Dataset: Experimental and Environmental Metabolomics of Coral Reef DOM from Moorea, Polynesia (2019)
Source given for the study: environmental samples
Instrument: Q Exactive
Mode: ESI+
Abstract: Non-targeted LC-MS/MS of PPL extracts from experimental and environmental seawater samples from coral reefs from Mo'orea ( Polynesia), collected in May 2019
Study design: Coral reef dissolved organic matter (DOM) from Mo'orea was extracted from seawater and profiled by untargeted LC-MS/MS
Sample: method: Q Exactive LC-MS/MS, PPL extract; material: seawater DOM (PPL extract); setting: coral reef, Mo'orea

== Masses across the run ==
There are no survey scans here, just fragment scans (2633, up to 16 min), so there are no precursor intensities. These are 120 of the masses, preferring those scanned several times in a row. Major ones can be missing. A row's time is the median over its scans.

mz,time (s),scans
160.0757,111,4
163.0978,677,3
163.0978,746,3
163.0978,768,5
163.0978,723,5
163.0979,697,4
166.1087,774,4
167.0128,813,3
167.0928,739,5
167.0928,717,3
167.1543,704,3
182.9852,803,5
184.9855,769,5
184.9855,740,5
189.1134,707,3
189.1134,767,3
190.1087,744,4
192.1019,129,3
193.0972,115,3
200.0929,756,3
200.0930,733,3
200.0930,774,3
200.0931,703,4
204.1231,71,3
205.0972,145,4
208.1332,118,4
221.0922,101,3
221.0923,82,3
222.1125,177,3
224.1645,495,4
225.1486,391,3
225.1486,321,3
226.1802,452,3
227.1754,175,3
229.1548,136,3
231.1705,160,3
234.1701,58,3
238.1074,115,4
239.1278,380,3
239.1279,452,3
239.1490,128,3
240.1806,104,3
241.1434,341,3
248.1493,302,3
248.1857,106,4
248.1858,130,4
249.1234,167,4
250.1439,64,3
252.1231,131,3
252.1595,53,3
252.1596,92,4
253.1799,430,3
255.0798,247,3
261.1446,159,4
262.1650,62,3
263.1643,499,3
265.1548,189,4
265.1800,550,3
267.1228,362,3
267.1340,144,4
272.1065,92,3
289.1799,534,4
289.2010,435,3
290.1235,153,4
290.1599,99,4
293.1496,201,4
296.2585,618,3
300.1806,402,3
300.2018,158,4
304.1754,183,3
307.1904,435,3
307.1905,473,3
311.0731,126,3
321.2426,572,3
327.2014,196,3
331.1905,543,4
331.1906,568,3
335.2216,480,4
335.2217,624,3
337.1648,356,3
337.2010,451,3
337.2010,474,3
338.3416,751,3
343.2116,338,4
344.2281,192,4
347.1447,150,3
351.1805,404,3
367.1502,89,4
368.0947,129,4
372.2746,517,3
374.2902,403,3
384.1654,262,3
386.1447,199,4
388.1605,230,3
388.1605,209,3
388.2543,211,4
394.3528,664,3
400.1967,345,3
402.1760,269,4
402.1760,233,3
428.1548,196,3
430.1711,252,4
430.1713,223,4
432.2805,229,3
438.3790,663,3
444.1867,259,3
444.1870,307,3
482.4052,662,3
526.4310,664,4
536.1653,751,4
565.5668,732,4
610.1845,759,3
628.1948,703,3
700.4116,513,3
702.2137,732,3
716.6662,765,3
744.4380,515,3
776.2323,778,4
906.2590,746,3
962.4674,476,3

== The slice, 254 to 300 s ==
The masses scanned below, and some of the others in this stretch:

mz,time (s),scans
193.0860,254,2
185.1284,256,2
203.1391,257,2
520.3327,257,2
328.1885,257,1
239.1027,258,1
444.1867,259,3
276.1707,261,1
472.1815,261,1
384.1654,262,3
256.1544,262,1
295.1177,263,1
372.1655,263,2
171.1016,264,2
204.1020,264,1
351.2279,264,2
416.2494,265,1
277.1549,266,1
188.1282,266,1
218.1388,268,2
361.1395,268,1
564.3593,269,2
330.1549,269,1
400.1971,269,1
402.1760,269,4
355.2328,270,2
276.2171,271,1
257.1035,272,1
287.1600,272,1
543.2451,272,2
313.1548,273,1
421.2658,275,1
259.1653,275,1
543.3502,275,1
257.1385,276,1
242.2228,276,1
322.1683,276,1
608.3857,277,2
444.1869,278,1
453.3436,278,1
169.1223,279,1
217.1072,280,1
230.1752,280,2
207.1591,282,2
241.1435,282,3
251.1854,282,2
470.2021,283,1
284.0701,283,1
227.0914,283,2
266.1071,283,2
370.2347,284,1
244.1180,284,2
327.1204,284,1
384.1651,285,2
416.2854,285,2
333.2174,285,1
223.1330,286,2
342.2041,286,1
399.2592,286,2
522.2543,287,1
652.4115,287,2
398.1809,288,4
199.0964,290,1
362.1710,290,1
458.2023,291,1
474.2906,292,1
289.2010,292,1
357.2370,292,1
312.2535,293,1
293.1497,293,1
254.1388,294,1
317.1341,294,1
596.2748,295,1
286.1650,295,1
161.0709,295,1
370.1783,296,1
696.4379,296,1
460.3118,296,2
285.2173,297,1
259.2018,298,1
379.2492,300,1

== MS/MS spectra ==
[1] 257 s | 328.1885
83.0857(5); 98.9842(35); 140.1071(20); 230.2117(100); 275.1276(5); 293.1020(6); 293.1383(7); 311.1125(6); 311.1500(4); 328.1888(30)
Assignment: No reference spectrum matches. No confident formula. Losses from the precursor: H3PO4 to 230.2117. By mass alone: 140.1071 C8H14NO+.

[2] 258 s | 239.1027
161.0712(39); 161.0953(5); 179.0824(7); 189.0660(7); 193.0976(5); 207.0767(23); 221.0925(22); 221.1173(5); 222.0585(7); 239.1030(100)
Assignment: C11H15N2O4+; most likely C11H14N2O4 as [M+H]+. No structure assigned.
Peak assignments: 161.0712 C9H9N2O+ (C2H6O3 lost) | 179.0824 C9H11N2O2+ (C2H4O2 lost) | 189.0660 C10H9N2O2+ | 193.0976 C10H13N2O2+ (CH2O2 lost) | 207.0767 C10H11N2O3+ (CH4O lost) | 221.0925 C11H13N2O3+ (H2O lost) | 239.1030 C11H15N2O4+ precursor
Candidates for C11H14N2O4 [M+H]+, with the chance of each: 17% 3-[5-(3-methoxy-3-oxopropyl)pyrazin-2-yl]propanoic acid, COC(=O)CCc1cnc(CCC(=O)O)cn1 | 83% not listed

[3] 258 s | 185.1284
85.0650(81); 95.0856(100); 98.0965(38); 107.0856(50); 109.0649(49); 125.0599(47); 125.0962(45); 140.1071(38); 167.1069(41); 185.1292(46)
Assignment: Ion formula probably C9H17N2O2+.
Peak assignments: 85.0650 C5H9O+ | 95.0856 C7H11+ (C2H6N2O2 lost) | 98.0965 C6H12N+ (C3H5NO2 lost) | 107.0856 C8H11+ (CH6N2O2 lost) | 109.0649 C7H9O+ (C2H8N2O lost) | 125.0599 C7H9O2+ (C2H8N2 lost) | 125.0962 C8H13O+ (CH4N2O lost) | 140.1071 C8H14NO+ (CH3NO lost) | 185.1292 C9H17N2O2+ precursor

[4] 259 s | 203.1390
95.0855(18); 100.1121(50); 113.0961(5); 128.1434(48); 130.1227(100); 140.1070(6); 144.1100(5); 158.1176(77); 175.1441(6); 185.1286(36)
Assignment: C9H19N2O3+; most likely C9H18N2O3 as [M+H]+. No structure assigned. Class: Carboxylic acids and derivatives.
Peak assignments: 95.0855 C7H11+ | 100.1121 C6H14N+ | 113.0961 C7H13O+ (C2H6N2O2 lost) | 128.1434 C8H18N+ (CHNO3 lost) | 130.1227 C7H16NO+ (C2H3NO2 lost) | 140.1070 C8H14NO+ (CH5NO2 lost) | 158.1176 C8H16NO2+ (CH3NO lost) | 175.1441 C8H19N2O2+ (CO lost) | 185.1286 C9H17N2O2+ (H2O lost)

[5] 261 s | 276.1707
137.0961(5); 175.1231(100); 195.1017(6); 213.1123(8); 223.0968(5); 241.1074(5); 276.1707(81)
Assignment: Ion formula probably C15H22N3O2+.
Peak assignments: 137.0961 C9H13O+ | 175.1231 C11H15N2+ | 276.1707 C15H22N3O2+ precursor

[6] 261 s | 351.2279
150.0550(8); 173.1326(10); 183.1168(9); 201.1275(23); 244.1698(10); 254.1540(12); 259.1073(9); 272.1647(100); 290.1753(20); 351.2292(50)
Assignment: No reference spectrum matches. Formula candidates: C19H31N2O4+, score 0.37. By mass alone: 173.1326 C13H17+.

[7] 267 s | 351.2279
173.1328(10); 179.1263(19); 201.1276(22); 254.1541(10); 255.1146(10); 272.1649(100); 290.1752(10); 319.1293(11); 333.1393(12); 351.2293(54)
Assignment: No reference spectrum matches. Formula candidates: C19H31N2O4+, score 0.14. By mass alone: 173.1328 C13H17+.

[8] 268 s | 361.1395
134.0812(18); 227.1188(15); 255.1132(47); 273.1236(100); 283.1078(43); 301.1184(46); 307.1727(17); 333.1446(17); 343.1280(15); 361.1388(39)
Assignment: C18H21N2O6+; most likely C18H20N2O6 as [M+H]+. No structure assigned.
Peak assignments: 134.0812 C5H12NO3+ | 227.1188 C14H15N2O+ | 255.1132 C15H15N2O2+ | 273.1236 C15H17N2O3+ (C3H4O3 lost) | 283.1078 C16H15N2O3+ (C2H6O3 lost) | 301.1184 C16H17N2O4+ (C2H4O2 lost) | 333.1446 C17H21N2O5+ (CO lost) | 361.1388 C18H21N2O6+ precursor
Candidates for C18H20N2O6 [M+H]+, with the chance of each: 9% CC1=C(CCC(=O)O)C(=Cc2[nH]c(C=O)c(C)c2CCC(=O)O)NC1=O (in silico) | 3% Cc1c(-c2[nH]c(C=O)c(CCC(=O)O)c2C)[nH]c(C=O)c1CCC(=O)O (in silico) | 3% Cc1c(C=O)[nH]c(-c2[nH]c(C=O)c(C)c2CCC(=O)O)c1CCC(=O)O (in silico) | 85% not listed

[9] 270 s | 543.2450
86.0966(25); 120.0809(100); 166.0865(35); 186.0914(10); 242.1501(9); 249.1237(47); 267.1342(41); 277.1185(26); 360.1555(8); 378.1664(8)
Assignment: C27H35N4O8+; most likely C27H34N4O8 as [M+H]+. No structure assigned.
Peak assignments: 86.0966 C5H12N+ | 120.0809 C8H10N+ | 166.0865 C9H12NO2+ | 186.0914 C12H12NO+ | 242.1501 C11H20N3O3+ | 249.1237 C13H17N2O3+ | 267.1342 C13H19N2O4+ | 277.1185 C14H17N2O4+ | 360.1555 C18H22N3O5+ | 378.1664 C18H24N3O6+
Candidates for C27H34N4O8 [M+H]+, with the chance of each: 16% CC(O)C(NC(=O)C(CCC(=O)O)NC(=O)C(N)Cc1ccccc1)C(=O)NC(Cc1ccccc1)C(=O)O (in silico) | 84% not listed

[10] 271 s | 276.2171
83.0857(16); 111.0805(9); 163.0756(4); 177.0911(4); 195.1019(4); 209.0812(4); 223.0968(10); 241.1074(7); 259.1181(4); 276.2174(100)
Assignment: Ion formula probably C14H30NO4+. Another ion of the same compound would help confirm this.

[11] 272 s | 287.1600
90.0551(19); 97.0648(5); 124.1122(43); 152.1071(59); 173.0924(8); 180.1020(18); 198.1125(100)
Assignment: Ion formula probably C13H23N2O5+. Another ion of the same compound would help confirm this.
Peak assignments: 90.0551 C3H8NO2+ | 97.0648 C6H9O+ | 124.1122 C8H14N+ | 152.1071 C9H14NO+ | 173.0924 C7H13N2O3+ | 180.1020 C10H14NO2+ | 198.1125 C10H16NO3+ (C3H7NO2 lost)

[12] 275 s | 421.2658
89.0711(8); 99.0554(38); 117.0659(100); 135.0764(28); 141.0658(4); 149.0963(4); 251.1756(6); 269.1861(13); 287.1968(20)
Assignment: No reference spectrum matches. Formula candidates: C18H37N4O7+, score 0.85. The first would be C18H36N4O7 as [M+H]+. If C18H37N4O7+: fragments: 287.1968 C14H27N2O4+, 269.1861 C14H25N2O3+, 149.0963 C10H13O+, 141.0658 C6H9N2O2+, 135.0764 C4H11N2O3+, 117.0659 C4H9N2O2+, 99.0554 C4H7N2O+, 89.0711 C3H9N2O+.

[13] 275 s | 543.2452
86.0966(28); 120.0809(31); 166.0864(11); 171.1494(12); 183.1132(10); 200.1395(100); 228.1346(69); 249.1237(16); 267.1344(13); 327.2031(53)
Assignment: C27H35N4O8+; most likely C27H34N4O8 as [M+H]+. No structure assigned. A better scan would help confirm this.
Peak assignments: 86.0966 C5H12N+ | 120.0809 C8H10N+ | 166.0864 C9H12NO2+ | 171.1494 C9H19N2O+ | 183.1132 C9H15N2O2+ | 200.1395 C9H18N3O2+ | 228.1346 C10H18N3O3+ | 249.1237 C13H17N2O3+ | 267.1344 C13H19N2O4+ | 327.2031 C15H27N4O4+
Candidates for C27H34N4O8 [M+H]+, with the chance of each: 13% CC(O)C(NC(=O)C(CCC(=O)O)NC(=O)C(N)Cc1ccccc1)C(=O)NC(Cc1ccccc1)C(=O)O (in silico) | 87% not listed

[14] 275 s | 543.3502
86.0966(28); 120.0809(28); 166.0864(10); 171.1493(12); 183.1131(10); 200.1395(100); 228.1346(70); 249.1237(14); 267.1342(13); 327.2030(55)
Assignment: C25H47N6O7+; most likely C25H46N6O7 as [M+H]+. No structure assigned.
Peak assignments: 86.0966 C5H12N+ | 120.0809 C8H10N+ | 166.0864 C9H12NO2+ | 171.1493 C9H19N2O+ | 183.1131 C9H15N2O2+ | 200.1395 C9H18N3O2+ | 228.1346 C10H18N3O3+ | 249.1237 C13H17N2O3+ | 267.1342 C13H19N2O4+ | 327.2030 C15H27N4O4+

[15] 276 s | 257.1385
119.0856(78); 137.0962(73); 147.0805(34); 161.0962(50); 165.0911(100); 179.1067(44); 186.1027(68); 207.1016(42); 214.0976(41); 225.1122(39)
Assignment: C13H21O5+; most likely C13H20O5 as [M+H]+. No structure assigned.
Peak assignments: 119.0856 C9H11+ | 137.0962 C9H13O+ | 147.0805 C10H11O+ | 161.0962 C11H13O+ | 165.0911 C10H13O2+ (C3H8O3 lost) | 179.1067 C11H15O2+ (C2H6O3 lost) | 207.1016 C12H15O3+ | 225.1122 C12H17O4+ (CH4O lost)

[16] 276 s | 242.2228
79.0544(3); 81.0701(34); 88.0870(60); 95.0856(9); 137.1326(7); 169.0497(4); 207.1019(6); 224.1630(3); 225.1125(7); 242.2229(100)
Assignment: Ion formula probably C13H28N3O+.
Peak assignments: 79.0544 C6H7+ | 81.0701 C6H9+ | 88.0870 C3H10N3+ | 95.0856 C7H11+ | 137.1326 C10H17+ | 242.2229 C13H28N3O+ precursor

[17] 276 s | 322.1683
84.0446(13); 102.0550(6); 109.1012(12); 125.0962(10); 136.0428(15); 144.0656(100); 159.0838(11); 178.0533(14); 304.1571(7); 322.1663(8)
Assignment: C14H28NO5S+; most likely C14H27NO5S as [M+H]+. No structure assigned. Class: Carboxylic acids and derivatives.
Peak assignments: 84.0446 C4H6NO+ | 102.0550 C4H8NO2+ | 109.1012 C8H13+ | 125.0962 C8H13O+ | 136.0428 C4H10NO2S+ | 144.0656 C6H10NO3+ | 159.0838 C8H15OS+ | 178.0533 C6H12NO3S+ | 304.1571 C14H26NO4S+ (H2O lost) | 322.1663 C14H28NO5S+ precursor

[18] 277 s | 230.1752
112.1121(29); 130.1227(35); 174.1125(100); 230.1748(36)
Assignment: Likely Icaridin, CCC(C)OC(=O)N1CCCCC1CCO (C12H23NO3, [M+H]+).
Peak assignments: 112.1121 C7H14N+ | 130.1227 C7H16NO+ from *N1CCCCC1CCO | 174.1125 C8H16NO3+ from *OC(=O)N1CCCCC1CCO | 230.1748 C12H24NO3+ precursor
Candidates for C12H23NO3 [M+H]+, with the chance of each: 81% Icaridin, CCC(C)OC(=O)N1CCCCC1CCO | 19% not listed

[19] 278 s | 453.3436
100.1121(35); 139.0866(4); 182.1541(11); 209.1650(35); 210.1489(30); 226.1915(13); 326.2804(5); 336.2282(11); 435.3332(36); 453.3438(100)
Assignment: Composition C24H45N4O4+; not identified further. Class: Lactams.
Peak assignments: 100.1121 C6H14N+ | 139.0866 C7H11N2O+ | 182.1541 C11H20NO+ | 209.1650 C12H21N2O+ | 210.1489 C12H20NO2+ | 226.1915 C12H24N3O+ | 326.2804 C18H36N3O2+ | 336.2282 C18H30N3O3+ | 435.3332 C24H43N4O3+ (H2O lost) | 453.3438 C24H45N4O4+ precursor

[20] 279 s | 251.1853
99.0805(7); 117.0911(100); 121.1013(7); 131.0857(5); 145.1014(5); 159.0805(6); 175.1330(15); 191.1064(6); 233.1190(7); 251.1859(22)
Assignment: C12H27O5+; most likely C12H26O5 as [M+H]+. No structure assigned. Class: Organooxygen compounds.
Peak assignments: 99.0805 C6H11O+ | 117.0911 C6H13O2+ | 121.1013 C9H13+ | 131.0857 C10H11+ | 175.1330 C9H19O3+ (C3H8O2 lost) | 251.1859 C12H27O5+ precursor

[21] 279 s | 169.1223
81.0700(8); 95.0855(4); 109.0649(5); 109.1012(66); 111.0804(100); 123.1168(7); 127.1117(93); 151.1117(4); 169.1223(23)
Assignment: Composition C10H17O2+; not identified further.
Peak assignments: 81.0700 C6H9+ (C4H8O2 lost) | 95.0855 C7H11+ (C3H6O2 lost) | 109.0649 C7H9O+ (C3H8O lost) | 109.1012 C8H13+ (C2H4O2 lost) | 111.0804 C7H11O+ (C3H6O lost) | 123.1168 C9H15+ (CH2O2 lost) | 127.1117 C8H15O+ (C2H2O lost) | 151.1117 C10H15O+ (H2O lost) | 169.1223 C10H17O2+ precursor

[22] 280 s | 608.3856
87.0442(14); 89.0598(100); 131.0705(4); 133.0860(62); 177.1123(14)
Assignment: Tentative: HO-PEG13-OH (C26H54O14, [M+NH4]+), OCCOCCOCCOCCOCCOCCOCCOCCOCCOCCOCCOCCOCCO, or a close isomer.
Peak assignments: 87.0442 C4H7O2+ | 89.0598 C4H9O2+ | 133.0860 C6H13O3+ | 177.1123 C8H17O4+

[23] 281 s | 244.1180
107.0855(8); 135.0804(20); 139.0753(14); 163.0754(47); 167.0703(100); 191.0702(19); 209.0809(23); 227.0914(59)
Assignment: Composition C11H18NO5+; not identified further.
Peak assignments: 107.0855 C8H11+ | 135.0804 C9H11O+ | 139.0753 C8H11O2+ | 163.0754 C10H11O2+ | 167.0703 C9H11O3+ (C2H7NO2 lost) | 191.0702 C11H11O3+ (2 H2O + NH3 lost) | 209.0809 C11H13O4+ (H2O + NH3 lost) | 227.0914 C11H15O5+ (NH3 lost)

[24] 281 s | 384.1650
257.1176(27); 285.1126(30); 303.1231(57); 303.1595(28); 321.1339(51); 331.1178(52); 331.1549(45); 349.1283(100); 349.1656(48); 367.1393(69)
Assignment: Composition C18H26NO8+; not identified further.
Peak assignments: 257.1176 C16H17O3+ | 285.1126 C17H17O4+ | 303.1231 C17H19O5+ | 321.1339 C17H21O6+ (CH5NO2 lost) | 331.1178 C18H19O6+ (2 H2O + NH3 lost) | 349.1283 C18H21O7+ (H2O + NH3 lost) | 367.1393 C18H23O8+ (NH3 lost)

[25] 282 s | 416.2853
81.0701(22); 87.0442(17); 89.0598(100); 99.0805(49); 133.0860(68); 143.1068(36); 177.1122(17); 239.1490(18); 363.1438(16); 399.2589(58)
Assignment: C18H42NO9+; most likely C18H38O9 as [M+NH4]+. No structure assigned.
Peak assignments: 81.0701 C6H9+ | 87.0442 C4H7O2+ | 89.0598 C4H9O2+ | 99.0805 C6H11O+ | 133.0860 C6H13O3+ | 143.1068 C8H15O2+ | 177.1122 C8H17O4+ | 239.1490 C10H23O6+ | 399.2589 C18H39O9+ (NH3 lost)

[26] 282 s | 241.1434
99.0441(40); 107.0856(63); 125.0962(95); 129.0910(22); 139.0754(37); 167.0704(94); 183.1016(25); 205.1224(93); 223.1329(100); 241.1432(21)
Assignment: C13H21O4+; most likely C13H20O4 as [M+H]+. No structure assigned.
Peak assignments: 99.0441 C5H7O2+ | 107.0856 C8H11+ | 125.0962 C8H13O+ | 129.0910 C7H13O2+ | 139.0754 C8H11O2+ | 167.0704 C9H11O3+ (C4H10O lost) | 183.1016 C10H15O3+ (C3H6O lost) | 205.1224 C13H17O2+ (2 H2O lost) | 223.1329 C13H19O3+ (H2O lost) | 241.1432 C13H21O4+ precursor

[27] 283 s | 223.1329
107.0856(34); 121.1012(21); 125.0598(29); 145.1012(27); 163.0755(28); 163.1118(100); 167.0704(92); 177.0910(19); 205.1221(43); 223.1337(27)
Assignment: Comes out with scan 26, and together they fit one molecule, C13H20O4, as [M+H]+ there and [M+H-H2O]+ here. So this ion is probably C13H19O3+.
Peak assignments: 107.0856 C8H11+ | 121.1012 C9H13+ | 125.0598 C7H9O2+ (C6H10O lost) | 145.1012 C11H13+ (C2H6O3 lost) | 163.0755 C10H11O2+ (C3H8O lost) | 163.1118 C11H15O+ (C2H4O2 lost) | 167.0704 C9H11O3+ (C4H8 lost) | 177.0910 C11H13O2+ (C2H6O lost) | 205.1221 C13H17O2+ (H2O lost) | 223.1337 C13H19O3+ precursor

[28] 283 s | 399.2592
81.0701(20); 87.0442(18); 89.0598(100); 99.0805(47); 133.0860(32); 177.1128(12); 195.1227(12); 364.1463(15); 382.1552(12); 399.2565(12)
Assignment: Elutes with scan 25, and the two masses fit one molecule, C18H38O9, as [M+NH4]+ there and [M+H]+ here. The ion is then C18H39O9+.
Peak assignments: 81.0701 C6H9+ | 87.0442 C4H7O2+ | 89.0598 C4H9O2+ | 99.0805 C6H11O+ | 133.0860 C6H13O3+ | 177.1128 C8H17O4+ | 195.1227 C8H19O5+ | 399.2565 C18H39O9+ precursor

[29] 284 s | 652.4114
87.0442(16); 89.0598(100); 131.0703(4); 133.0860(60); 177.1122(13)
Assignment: C28H58O15, [M+NH4]+: HO-PEG14-OH or an isomer (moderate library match). OCCOCCOCCOCCOCCOCCOCCOCCOCCOCCOCCOCCOCCOCCO.
Peak assignments: 87.0442 C4H7O2+ | 89.0598 C4H9O2+ | 131.0703 C6H11O3+ | 133.0860 C6H13O3+ | 177.1122 C8H17O4+

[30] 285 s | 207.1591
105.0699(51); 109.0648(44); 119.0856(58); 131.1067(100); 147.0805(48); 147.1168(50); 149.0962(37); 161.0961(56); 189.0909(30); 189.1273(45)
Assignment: C10H23O4+; most likely C10H22O4 as [M+H]+. No structure assigned.

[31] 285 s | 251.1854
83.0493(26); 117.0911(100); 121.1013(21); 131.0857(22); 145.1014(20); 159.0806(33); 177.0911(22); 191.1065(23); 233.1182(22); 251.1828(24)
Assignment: C12H27O5+; most likely C12H26O5 as [M+H]+. No structure assigned. Class: Organooxygen compounds.
Peak assignments: 83.0493 C5H7O+ | 117.0911 C6H13O2+ | 121.1013 C9H13+ | 131.0857 C10H11+ | 251.1828 C12H27O5+ precursor

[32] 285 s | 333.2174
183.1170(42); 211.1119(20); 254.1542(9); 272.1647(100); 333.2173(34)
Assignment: Ion formula probably C19H29N2O3+.
Peak assignments: 183.1170 C14H15+ | 254.1542 C17H20NO+ | 272.1647 C17H22NO2+ (C2H7NO lost) | 333.2173 C19H29N2O3+ precursor

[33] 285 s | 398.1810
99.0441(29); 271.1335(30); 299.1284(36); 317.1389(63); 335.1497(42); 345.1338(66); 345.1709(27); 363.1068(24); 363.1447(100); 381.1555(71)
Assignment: C19H28NO8+; most likely C19H24O8 as [M+NH4]+. No structure assigned.
Peak assignments: 99.0441 C5H7O2+ | 271.1335 C17H19O3+ | 299.1284 C18H19O4+ | 317.1389 C18H21O5+ | 335.1497 C18H23O6+ (CH5NO2 lost) | 345.1338 C19H21O6+ (2 H2O + NH3 lost) | 363.1447 C19H23O7+ (H2O + NH3 lost) | 381.1555 C19H25O8+ (NH3 lost)

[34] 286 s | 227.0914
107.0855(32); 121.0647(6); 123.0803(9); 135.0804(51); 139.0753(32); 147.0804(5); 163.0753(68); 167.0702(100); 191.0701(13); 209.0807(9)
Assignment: Composition C11H15O5+; not identified further.
Peak assignments: 107.0855 C8H11+ | 121.0647 C8H9O+ | 123.0803 C8H11O+ | 135.0804 C9H11O+ (C2H4O4 lost) | 139.0753 C8H11O2+ (C3H4O3 lost) | 147.0804 C10H11O+ (CH4O4 lost) | 163.0753 C10H11O2+ (CH2O2 + H2O lost) | 167.0702 C9H11O3+ (C2H4O2 lost) | 191.0701 C11H11O3+ (2 H2O lost) | 209.0807 C11H13O4+ (H2O lost)

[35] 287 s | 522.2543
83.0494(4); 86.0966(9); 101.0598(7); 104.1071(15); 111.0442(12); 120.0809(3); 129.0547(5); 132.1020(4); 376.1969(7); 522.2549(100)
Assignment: Ion formula probably C23H40NO12+.
Peak assignments: 83.0494 C5H7O+ | 86.0966 C5H12N+ | 101.0598 C5H9O2+ | 104.1071 C5H14NO+ | 111.0442 C6H7O2+ | 120.0809 C8H10N+ | 129.0547 C6H9O3+ | 132.1020 C6H14NO2+ | 376.1969 C17H30NO8+ | 522.2549 C23H40NO12+ precursor

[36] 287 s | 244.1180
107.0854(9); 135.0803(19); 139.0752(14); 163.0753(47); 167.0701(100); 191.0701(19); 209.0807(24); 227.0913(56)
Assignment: Composition C11H18NO5+; not identified further.
Peak assignments: 107.0854 C8H11+ | 135.0803 C9H11O+ | 139.0752 C8H11O2+ | 163.0753 C10H11O2+ | 167.0701 C9H11O3+ (C2H7NO2 lost) | 191.0701 C11H11O3+ (2 H2O + NH3 lost) | 209.0807 C11H13O4+ (H2O + NH3 lost) | 227.0913 C11H15O5+ (NH3 lost)

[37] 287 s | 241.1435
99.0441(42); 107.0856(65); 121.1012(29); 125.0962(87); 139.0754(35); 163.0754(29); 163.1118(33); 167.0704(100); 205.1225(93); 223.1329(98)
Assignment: C13H21O4+; most likely C13H20O4 as [M+H]+. No structure assigned.
Peak assignments: 99.0441 C5H7O2+ | 107.0856 C8H11+ | 121.1012 C9H13+ | 125.0962 C8H13O+ | 139.0754 C8H11O2+ | 163.0754 C10H11O2+ | 163.1118 C11H15O+ (C2H6O3 lost) | 167.0704 C9H11O3+ (C4H10O lost) | 205.1225 C13H17O2+ (2 H2O lost) | 223.1329 C13H19O3+ (H2O lost)

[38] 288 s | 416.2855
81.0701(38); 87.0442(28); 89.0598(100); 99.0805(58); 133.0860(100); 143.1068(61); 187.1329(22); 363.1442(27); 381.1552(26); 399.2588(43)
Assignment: C18H42NO9+; most likely C18H38O9 as [M+NH4]+. No structure assigned. Class: Organooxygen compounds.
Peak assignments: 81.0701 C6H9+ | 87.0442 C4H7O2+ | 89.0598 C4H9O2+ | 99.0805 C6H11O+ | 133.0860 C6H13O3+ | 143.1068 C8H15O2+ | 187.1329 C10H19O3+ | 399.2588 C18H39O9+ (NH3 lost)

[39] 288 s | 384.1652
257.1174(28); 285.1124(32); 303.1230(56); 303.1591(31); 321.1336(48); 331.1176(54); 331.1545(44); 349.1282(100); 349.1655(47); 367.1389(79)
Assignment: Composition C18H26NO8+; not identified further.
Peak assignments: 257.1174 C16H17O3+ | 285.1124 C17H17O4+ | 303.1230 C17H19O5+ | 321.1336 C17H21O6+ (CH5NO2 lost) | 331.1176 C18H19O6+ (2 H2O + NH3 lost) | 349.1282 C18H21O7+ (H2O + NH3 lost) | 367.1389 C18H23O8+ (NH3 lost)

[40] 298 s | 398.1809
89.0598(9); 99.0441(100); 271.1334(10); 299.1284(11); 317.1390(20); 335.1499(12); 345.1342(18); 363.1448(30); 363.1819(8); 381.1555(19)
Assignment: C19H28NO8+; most likely C19H24O8 as [M+NH4]+. No structure assigned.
Peak assignments: 89.0598 C4H9O2+ | 99.0441 C5H7O2+ | 271.1334 C17H19O3+ | 299.1284 C18H19O4+ | 317.1390 C18H21O5+ | 335.1499 C18H23O6+ (CH5NO2 lost) | 345.1342 C19H21O6+ (2 H2O + NH3 lost) | 363.1448 C19H23O7+ (H2O + NH3 lost) | 381.1555 C19H25O8+ (NH3 lost)

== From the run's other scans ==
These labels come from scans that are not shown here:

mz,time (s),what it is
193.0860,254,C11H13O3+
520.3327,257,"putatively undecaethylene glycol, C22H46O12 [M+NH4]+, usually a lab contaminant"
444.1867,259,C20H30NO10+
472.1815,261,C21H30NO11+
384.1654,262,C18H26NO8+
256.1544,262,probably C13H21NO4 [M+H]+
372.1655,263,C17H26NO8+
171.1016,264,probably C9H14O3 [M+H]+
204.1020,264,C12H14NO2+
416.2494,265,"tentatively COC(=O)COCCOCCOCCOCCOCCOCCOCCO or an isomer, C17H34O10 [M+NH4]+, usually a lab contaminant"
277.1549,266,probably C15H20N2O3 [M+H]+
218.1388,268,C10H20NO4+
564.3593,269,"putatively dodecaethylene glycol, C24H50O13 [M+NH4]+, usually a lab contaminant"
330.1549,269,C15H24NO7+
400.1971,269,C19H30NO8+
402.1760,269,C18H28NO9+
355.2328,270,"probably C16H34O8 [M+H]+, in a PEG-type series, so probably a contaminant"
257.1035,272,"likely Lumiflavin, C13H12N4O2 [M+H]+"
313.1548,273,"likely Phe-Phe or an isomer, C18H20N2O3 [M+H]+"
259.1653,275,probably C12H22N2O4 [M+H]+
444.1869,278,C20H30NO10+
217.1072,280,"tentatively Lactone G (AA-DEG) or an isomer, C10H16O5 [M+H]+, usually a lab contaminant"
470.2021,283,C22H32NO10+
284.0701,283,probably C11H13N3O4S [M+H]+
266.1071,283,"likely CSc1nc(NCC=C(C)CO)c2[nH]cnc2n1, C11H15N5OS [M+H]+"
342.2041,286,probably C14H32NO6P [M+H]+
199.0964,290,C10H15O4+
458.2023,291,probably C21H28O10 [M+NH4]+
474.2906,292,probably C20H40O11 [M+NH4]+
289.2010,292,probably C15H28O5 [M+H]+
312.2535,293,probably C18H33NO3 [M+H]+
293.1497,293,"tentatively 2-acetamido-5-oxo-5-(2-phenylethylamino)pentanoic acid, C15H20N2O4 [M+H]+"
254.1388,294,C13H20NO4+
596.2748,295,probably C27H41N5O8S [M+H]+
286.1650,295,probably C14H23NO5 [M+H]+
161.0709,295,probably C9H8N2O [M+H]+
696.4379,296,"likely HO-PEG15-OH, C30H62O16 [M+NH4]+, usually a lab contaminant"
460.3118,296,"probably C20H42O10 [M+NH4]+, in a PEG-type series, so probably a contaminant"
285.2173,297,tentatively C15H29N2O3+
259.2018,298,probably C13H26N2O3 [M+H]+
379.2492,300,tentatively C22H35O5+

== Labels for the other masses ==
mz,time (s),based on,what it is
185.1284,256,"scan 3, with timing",probably [M+H-H2O]+ of the molecule that gives 203.1391 (C9H18N2O3)
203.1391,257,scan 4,probably C9H18N2O3 [M+H]+
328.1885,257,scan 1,no label
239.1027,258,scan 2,probably C11H14N2O4 [M+H]+
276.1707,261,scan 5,tentatively C15H22N3O2+
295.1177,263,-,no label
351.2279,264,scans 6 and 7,no label
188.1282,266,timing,probably [M+NH4]+ of the molecule that gives 171.1016 (C9H14O3)
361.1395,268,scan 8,probably C18H20N2O6 [M+H]+
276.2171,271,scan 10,tentatively C14H30NO4+
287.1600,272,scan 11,tentatively C13H23N2O5+
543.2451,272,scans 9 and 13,probably C27H34N4O8 [M+H]+
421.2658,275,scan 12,no label
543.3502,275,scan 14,probably C25H46N6O7 [M+H]+
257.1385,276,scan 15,probably C13H20O5 [M+H]+
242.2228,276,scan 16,tentatively C13H28N3O+
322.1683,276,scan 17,probably C14H27NO5S [M+H]+
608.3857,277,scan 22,"tentatively HO-PEG13-OH or an isomer, C26H54O14 [M+NH4]+, usually a lab contaminant"
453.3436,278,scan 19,C24H45N4O4+
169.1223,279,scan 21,C10H17O2+
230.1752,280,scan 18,"likely Icaridin, C12H23NO3 [M+H]+"
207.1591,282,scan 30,probably C10H22O4 [M+H]+
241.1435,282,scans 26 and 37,probably C13H20O4 [M+H]+
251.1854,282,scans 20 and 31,probably C12H26O5 [M+H]+
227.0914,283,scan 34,C11H15O5+
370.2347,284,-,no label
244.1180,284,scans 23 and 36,C11H18NO5+
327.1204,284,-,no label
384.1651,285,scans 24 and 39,C18H26NO8+
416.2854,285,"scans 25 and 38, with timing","probably [M+NH4]+ of the molecule that gives 399.2592 (C18H38O9), in a PEG-type series, so probably a contaminant"
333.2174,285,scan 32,tentatively C19H29N2O3+
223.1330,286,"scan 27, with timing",probably [M+H-H2O]+ of the molecule that gives 241.1435 (C13H20O4)
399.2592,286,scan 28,"probably C18H38O9 [M+H]+, in a PEG-type series, so probably a contaminant"
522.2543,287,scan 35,tentatively C23H40NO12+
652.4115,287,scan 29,"tentatively HO-PEG14-OH or an isomer, C28H58O15 [M+NH4]+, usually a lab contaminant"
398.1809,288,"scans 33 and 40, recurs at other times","probably C19H24O8 [M+NH4]+ (perhaps background, or a peak's tail)"
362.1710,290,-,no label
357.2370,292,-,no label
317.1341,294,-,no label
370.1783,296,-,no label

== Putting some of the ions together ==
- At 257 s, 2 masses probably come from one molecule, C9H18N2O3: 203.1391 [M+H]+ and 185.1284 [M+H-H2O]+.
- At 264 s, 2 masses probably come from one molecule, C9H14O3: 171.1016 [M+H]+ and 188.1282 [M+NH4]+.
- At 282 s, 2 masses probably come from one molecule, C13H20O4: 241.1435 [M+H]+ and 223.1330 [M+H-H2O]+.
- At 286 s, 2 masses probably come from one molecule, C18H38O9, in a PEG-type series, so probably a contaminant: 399.2592 [M+H]+ and 416.2854 [M+NH4]+.